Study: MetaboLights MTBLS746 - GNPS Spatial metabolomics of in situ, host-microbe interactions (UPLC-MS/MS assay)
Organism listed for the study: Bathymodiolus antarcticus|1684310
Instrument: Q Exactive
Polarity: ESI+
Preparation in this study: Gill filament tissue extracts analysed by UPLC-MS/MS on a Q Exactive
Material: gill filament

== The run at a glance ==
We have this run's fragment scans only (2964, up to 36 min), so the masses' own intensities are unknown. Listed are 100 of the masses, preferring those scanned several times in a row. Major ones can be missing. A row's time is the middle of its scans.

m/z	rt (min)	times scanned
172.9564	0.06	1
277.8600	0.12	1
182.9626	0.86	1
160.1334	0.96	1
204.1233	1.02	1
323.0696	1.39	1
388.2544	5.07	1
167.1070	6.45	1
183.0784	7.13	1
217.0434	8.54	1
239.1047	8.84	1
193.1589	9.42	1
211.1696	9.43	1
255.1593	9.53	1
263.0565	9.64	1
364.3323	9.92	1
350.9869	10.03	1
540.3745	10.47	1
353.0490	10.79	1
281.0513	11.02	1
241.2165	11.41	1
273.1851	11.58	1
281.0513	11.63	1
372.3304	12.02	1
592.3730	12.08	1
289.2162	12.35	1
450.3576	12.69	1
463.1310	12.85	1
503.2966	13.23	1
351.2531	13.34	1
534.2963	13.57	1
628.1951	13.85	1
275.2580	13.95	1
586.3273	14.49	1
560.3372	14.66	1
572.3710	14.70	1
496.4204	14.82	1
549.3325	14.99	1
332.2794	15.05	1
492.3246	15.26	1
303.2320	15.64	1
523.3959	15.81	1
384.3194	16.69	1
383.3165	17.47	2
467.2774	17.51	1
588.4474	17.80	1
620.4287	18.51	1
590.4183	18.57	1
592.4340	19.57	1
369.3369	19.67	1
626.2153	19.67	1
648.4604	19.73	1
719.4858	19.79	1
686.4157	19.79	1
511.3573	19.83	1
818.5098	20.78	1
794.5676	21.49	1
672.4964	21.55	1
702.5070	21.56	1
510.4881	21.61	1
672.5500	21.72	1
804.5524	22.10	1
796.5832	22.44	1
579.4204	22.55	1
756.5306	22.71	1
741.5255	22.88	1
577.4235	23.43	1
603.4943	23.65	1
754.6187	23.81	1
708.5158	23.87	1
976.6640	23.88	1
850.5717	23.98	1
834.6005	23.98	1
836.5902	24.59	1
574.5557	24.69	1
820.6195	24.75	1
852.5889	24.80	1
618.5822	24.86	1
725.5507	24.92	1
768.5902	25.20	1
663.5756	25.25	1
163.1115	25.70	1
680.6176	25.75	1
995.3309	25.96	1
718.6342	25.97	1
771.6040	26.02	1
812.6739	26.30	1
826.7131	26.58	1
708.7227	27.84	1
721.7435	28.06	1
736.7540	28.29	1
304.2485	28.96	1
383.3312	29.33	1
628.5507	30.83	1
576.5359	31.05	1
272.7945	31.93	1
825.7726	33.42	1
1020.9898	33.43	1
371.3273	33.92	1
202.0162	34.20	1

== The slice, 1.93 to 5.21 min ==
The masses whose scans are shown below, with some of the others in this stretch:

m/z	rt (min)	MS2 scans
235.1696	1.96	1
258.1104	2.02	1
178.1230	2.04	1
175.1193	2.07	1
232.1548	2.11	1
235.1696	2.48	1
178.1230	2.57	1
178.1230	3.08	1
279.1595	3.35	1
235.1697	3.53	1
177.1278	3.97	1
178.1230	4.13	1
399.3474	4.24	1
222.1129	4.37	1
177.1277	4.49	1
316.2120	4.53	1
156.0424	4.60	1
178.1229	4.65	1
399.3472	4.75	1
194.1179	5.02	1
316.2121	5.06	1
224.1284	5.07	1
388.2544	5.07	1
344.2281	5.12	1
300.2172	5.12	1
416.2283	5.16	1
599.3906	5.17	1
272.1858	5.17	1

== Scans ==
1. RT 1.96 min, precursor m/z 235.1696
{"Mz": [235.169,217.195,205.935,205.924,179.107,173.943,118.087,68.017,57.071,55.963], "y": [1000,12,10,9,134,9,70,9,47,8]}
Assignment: Composition C15H23O2+; not identified further.
Peaks: 235.169 = precursor | 179.107 = C11H15O2+ | 57.071 = C4H9+

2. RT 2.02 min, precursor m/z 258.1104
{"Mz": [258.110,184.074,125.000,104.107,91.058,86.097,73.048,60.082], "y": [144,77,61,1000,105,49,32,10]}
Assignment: C8H20NO6P, seen as [M+H]+. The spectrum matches Glycero-3-phosphocholine, OC(CO)COP(=O)([O-])OCC[N+](C)(C)C (MSI level 2).
Peaks: 258.110 = precursor | 184.074 = C5H15NO4P+ | 125.000 = C2H6O4P+ | 104.107 = C5H14NO+ | 86.097 = C5H12N+ | 60.082 = C3H10N+

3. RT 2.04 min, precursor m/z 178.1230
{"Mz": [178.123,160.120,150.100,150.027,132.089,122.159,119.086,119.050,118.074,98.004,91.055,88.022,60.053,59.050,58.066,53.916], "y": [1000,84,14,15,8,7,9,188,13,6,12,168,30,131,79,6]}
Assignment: Precursor loses C3H9N to 119.050. Small ions: 91.055 C7H7+.

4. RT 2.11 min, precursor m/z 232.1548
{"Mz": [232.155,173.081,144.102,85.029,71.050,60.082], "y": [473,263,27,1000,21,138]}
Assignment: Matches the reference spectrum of CAR 4:0: C11H22NO4, ion [M]+. The spectrum gives chain length, not branching or attachment site. Belongs to acylcarnitine.
Peaks: 232.155 = precursor | 173.081 = C8H13O4+ | 144.102 = C7H14NO2+ | 85.029 = C4H5O2+ | 71.050 = C4H7O+ | 60.082 = C3H10N+

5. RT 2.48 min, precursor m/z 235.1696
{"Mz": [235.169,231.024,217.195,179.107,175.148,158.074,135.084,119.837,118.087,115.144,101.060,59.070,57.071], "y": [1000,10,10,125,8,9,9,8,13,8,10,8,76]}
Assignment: [M+H]+ of C15H22O2; a weak lead is 3,5-Ditert-butyl-4-hydroxybenzaldehyde, CC(C)(C)c1cc(C=O)cc(C(C)(C)C)c1O or something close to it.
Peaks: 235.169 = precursor | 179.107 = C11H15O2+ | 175.148 = C13H19+ | 101.060 = C5H9O2+ | 57.071 = C4H9+
Structure candidates for C15H22O2 [M+H]+, most likely first: 3,5-Ditert-butyl-4-hydroxybenzaldehyde, CC(C)(C)c1cc(C=O)cc(C(C)(C)C)c1O 42% | 3,5-Di-tert-butylsalicylaldehyde, CC(C)(C)c1cc(C=O)c(O)c(C(C)(C)C)c1 6% | none of these 52%

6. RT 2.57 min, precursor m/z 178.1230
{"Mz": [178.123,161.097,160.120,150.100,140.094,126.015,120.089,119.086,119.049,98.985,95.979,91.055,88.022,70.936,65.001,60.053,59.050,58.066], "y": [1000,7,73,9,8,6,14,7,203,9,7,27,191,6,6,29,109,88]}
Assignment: Precursor loses C3H9N to 119.049. Small ions: 91.055 C7H7+.

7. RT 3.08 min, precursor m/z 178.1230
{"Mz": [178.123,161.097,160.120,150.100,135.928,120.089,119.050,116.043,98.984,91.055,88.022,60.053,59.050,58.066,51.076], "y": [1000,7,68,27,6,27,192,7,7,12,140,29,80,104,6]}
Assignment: Precursor loses C3H9N to 119.050. Small ions: 91.055 C7H7+, 59.050 C3H7O+.

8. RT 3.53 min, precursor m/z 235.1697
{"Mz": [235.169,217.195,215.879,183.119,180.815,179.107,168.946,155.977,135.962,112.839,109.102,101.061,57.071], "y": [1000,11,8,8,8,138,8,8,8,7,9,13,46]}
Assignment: Ion C15H23O2+, likely [M+H]+ of C15H22O2; structure open.
Peaks: 235.169 = precursor | 179.107 = C11H15O2+ | 109.102 = C8H13+ | 101.061 = C5H9O2+ | 57.071 = C4H9+
Structure candidates for C15H22O2 [M+H]+, most likely first: 3,5-Ditert-butyl-4-hydroxybenzaldehyde, CC(C)(C)c1cc(C=O)cc(C(C)(C)C)c1O 36% | 3,5-Di-tert-butylsalicylaldehyde, CC(C)(C)c1cc(C=O)c(O)c(C(C)(C)C)c1 7% | none of these 57%

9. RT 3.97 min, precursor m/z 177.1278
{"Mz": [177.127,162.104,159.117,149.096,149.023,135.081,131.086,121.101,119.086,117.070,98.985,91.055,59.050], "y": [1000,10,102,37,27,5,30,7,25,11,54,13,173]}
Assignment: Ion C12H17O+, likely [M+H]+ of C12H16O; structure open.
Peaks: 177.127 = precursor | 159.117 = C12H15+ | 149.096 = C10H13O+ | 131.086 = C10H11+ | 119.086 = C9H11+ | 117.070 = C9H9+ | 91.055 = C7H7+ | 59.050 = C3H7O+

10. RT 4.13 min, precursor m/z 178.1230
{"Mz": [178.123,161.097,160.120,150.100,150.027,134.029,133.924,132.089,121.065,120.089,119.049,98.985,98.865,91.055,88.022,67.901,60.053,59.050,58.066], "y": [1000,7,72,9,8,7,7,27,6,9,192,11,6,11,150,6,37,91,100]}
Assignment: Precursor loses C3H9N to 119.049. Small ions: 91.055 C7H7+.

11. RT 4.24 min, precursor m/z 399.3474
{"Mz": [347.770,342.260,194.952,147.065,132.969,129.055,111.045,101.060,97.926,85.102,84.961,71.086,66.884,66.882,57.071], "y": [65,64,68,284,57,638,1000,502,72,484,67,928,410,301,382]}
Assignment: Ion C24H47O4+, likely [M+H]+ of C24H46O4; structure open. Class: Fatty Acyls.
Peaks: 147.065 = C6H11O4+ | 129.055 = C6H9O3+ | 111.045 = C6H7O2+ | 101.060 = C5H9O2+ | 85.102 = C6H13+ | 71.086 = C5H11+ | 57.071 = C4H9+
Structure candidates for C24H46O4 [M+H]+, most likely first: bis(7-methyloctyl) hexanedioate, CC(C)CCCCCCOC(=O)CCCCC(=O)OCCCCCCC(C)C 16% | dinonyl hexanedioate, CCCCCCCCCOC(=O)CCCCC(=O)OCCCCCCCCC 3% | none of these 81%

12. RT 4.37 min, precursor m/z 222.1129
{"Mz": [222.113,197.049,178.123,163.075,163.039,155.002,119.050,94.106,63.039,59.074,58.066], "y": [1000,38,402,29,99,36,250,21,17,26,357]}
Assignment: Composition C12H16NO3+; not identified further.
Peaks: 222.113 = precursor | 178.123 = C11H16NO+ | 163.075 = C10H11O2+ | 163.039 = C9H7O3+ | 119.050 = C8H7O+ | 58.066 = C3H8N+
Structure candidates for C12H16NO3 [M]+, most likely first: C[N+](C)(C)CC(=O)c1ccc(C(=O)O)cc1 (in silico) 9% | C[N+](C)(C)C(C(=O)O)C(=O)c1ccccc1 (in silico) 7% | none of these 84%

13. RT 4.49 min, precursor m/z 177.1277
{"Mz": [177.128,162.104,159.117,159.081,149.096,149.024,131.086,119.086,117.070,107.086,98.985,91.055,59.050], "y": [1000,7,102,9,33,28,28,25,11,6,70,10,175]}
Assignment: Composition C12H17O+; not identified further.
Peaks: 177.128 = precursor | 159.117 = C12H15+ | 149.096 = C10H13O+ | 131.086 = C10H11+ | 119.086 = C9H11+ | 117.070 = C9H9+ | 91.055 = C7H7+ | 59.050 = C3H7O+

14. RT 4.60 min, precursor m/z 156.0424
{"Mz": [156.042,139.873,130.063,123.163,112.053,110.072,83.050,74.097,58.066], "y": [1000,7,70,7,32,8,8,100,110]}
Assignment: Tentative composition C5H11KNO2+.

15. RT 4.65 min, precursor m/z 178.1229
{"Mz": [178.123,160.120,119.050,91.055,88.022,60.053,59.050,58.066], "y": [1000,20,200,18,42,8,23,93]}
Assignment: Composition C11H16NO+; not identified further.
Peaks: 178.123 = precursor | 119.050 = C8H7O+ | 91.055 = C7H7+ | 59.050 = C3H7O+ | 58.066 = C3H8N+
Structure candidates for C11H16NO [M]+, most likely first: (3-formylphenyl)methyl-trimethylazanium, C[N+](C)(C)Cc1cccc(C=O)c1 17% | (2-formylphenyl)methyl-trimethylazanium, C[N+](C)(C)Cc1ccccc1C=O 17% | trimethyl(phenacyl)azanium, C[N+](C)(C)CC(=O)c1ccccc1 16% | (4-formylphenyl)methyl-trimethylazanium, C[N+](C)(C)Cc1ccc(C=O)cc1 4% | none of these 46%

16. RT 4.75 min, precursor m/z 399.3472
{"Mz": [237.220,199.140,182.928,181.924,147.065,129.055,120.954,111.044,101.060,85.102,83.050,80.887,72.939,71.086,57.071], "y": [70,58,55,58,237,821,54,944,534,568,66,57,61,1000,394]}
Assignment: Ion C24H47O4+, likely [M+H]+ of C24H46O4; structure open. Class: Fatty Acyls.
Peaks: 147.065 = C6H11O4+ | 129.055 = C6H9O3+ | 111.044 = C6H7O2+ | 101.060 = C5H9O2+ | 85.102 = C6H13+ | 83.050 = C5H7O+ | 71.086 = C5H11+ | 57.071 = C4H9+
Structure candidates for C24H46O4 [M+H]+, most likely first: bis(7-methyloctyl) hexanedioate, CC(C)CCCCCCOC(=O)CCCCC(=O)OCCCCCCC(C)C 16% | dinonyl hexanedioate, CCCCCCCCCOC(=O)CCCCC(=O)OCCCCCCCCC 3% | none of these 81%

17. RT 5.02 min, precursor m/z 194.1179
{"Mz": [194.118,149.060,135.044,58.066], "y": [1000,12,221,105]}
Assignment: Ion C11H16NO2+, likely [M+H]+ of C11H15NO2; structure open.
Peaks: 194.118 = precursor | 149.060 = C9H9O2+ | 135.044 = C8H7O2+ | 58.066 = C3H8N+
Structure candidates for C11H15NO2 [M+H]+, most likely first: 1,3-Benzodioxolylbutanamine, CCC(N)Cc1ccc2c(c1)OCO2 27% | 3-[[ethyl(methyl)amino]methyl]benzoic acid, CCN(C)Cc1cccc(C(=O)O)c1 7% | 4-[[ethyl(methyl)amino]methyl]benzoic acid, CCN(C)Cc1ccc(C(=O)O)cc1 3% | CNC(C)Cc1cccc(C(=O)O)c1 (in silico) 3% | none of these 60%

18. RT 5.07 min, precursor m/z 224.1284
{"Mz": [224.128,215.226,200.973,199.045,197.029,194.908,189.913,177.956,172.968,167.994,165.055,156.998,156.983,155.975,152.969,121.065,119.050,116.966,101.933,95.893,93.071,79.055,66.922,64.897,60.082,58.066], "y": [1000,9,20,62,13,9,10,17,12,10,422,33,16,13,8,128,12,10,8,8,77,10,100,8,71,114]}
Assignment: Composition C12H18NO3+; not identified further.
Peaks: 224.128 = precursor | 165.055 = C9H9O3+ | 121.065 = C8H9O+ | 93.071 = C7H9+ | 60.082 = C3H10N+ | 58.066 = C3H8N+

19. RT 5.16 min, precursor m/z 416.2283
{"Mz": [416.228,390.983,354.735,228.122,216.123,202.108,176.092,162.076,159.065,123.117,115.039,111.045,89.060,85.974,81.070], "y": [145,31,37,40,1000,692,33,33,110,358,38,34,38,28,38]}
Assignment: Ion C20H34NO8+, likely [M+H]+ of C20H33NO8; structure open.
Peaks: 416.228 = precursor | 216.123 = C10H18NO4+ | 202.108 = C9H16NO4+ | 159.065 = C7H11O4+ | 123.117 = C9H15+

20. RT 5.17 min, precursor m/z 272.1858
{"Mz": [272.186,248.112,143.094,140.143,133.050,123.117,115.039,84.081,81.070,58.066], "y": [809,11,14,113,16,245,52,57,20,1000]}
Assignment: Ion C14H26NO4+, likely [M+H]+ of C14H25NO4; structure open. Class: Fatty Acyls.
Peaks: 272.186 = precursor | 140.143 = C9H18N+ | 123.117 = C9H15+ | 115.039 = C5H7O3+ | 84.081 = C5H10N+ | 58.066 = C3H8N+
Structure candidates for C14H25NO4 [M+H]+, most likely first: COC(=O)CCC(=O)OC1CC(C)(C)NC(C)(C)C1 25% | CC1(C)CC(OC(=O)CCCC(=O)O)CC(C)(C)N1 23% | CC(CC(=O)OC1CC(C)(C)NC(C)(C)C1)C(=O)O 4% | none of these 48%

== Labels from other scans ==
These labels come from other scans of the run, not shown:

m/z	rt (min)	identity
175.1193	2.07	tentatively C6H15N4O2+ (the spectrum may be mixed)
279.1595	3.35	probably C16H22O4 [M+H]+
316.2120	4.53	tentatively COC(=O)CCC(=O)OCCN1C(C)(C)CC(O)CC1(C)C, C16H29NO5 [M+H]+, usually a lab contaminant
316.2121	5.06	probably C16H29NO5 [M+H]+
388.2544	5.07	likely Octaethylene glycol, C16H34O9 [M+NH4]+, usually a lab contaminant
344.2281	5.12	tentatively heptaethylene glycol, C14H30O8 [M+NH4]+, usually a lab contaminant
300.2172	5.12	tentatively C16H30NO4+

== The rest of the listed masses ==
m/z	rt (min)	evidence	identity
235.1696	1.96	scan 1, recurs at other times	C15H23O2+ (perhaps background, or a peak's tail)
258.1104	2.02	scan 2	putatively Glycero-3-phosphocholine, C8H20NO6P [M+H]+
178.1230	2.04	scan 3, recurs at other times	unknown (perhaps background, or a peak's tail)
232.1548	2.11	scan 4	putatively CAR 4:0, C11H22NO4 [M]+
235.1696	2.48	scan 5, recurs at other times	tentatively 3,5-Ditert-butyl-4-hydroxybenzaldehyde or an isomer, C15H22O2 [M+H]+, usually a lab contaminant (perhaps background, or a peak's tail)
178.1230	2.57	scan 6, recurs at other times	unknown (perhaps background, or a peak's tail)
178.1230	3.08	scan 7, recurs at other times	unknown (perhaps background, or a peak's tail)
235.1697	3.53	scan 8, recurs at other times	probably C15H22O2 [M+H]+ (perhaps background, or a peak's tail)
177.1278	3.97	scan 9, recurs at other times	probably C12H16O [M+H]+ (perhaps background, or a peak's tail)
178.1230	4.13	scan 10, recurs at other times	unknown (perhaps background, or a peak's tail)
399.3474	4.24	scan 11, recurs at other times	probably C24H46O4 [M+H]+ (perhaps background, or a peak's tail)
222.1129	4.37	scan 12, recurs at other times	C12H16NO3+ (perhaps background, or a peak's tail)
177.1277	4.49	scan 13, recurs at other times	C12H17O+ (perhaps background, or a peak's tail)
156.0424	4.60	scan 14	tentatively C5H11KNO2+
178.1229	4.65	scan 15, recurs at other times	C11H16NO+ (perhaps background, or a peak's tail)
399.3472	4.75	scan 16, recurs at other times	probably C24H46O4 [M+H]+ (perhaps background, or a peak's tail)
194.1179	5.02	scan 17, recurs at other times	probably C11H15NO2 [M+H]+ (perhaps background, or a peak's tail)
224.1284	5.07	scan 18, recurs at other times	C12H18NO3+ (perhaps background, or a peak's tail)
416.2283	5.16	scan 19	probably C20H33NO8 [M+H]+
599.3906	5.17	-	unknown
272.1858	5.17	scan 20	probably C14H25NO4 [M+H]+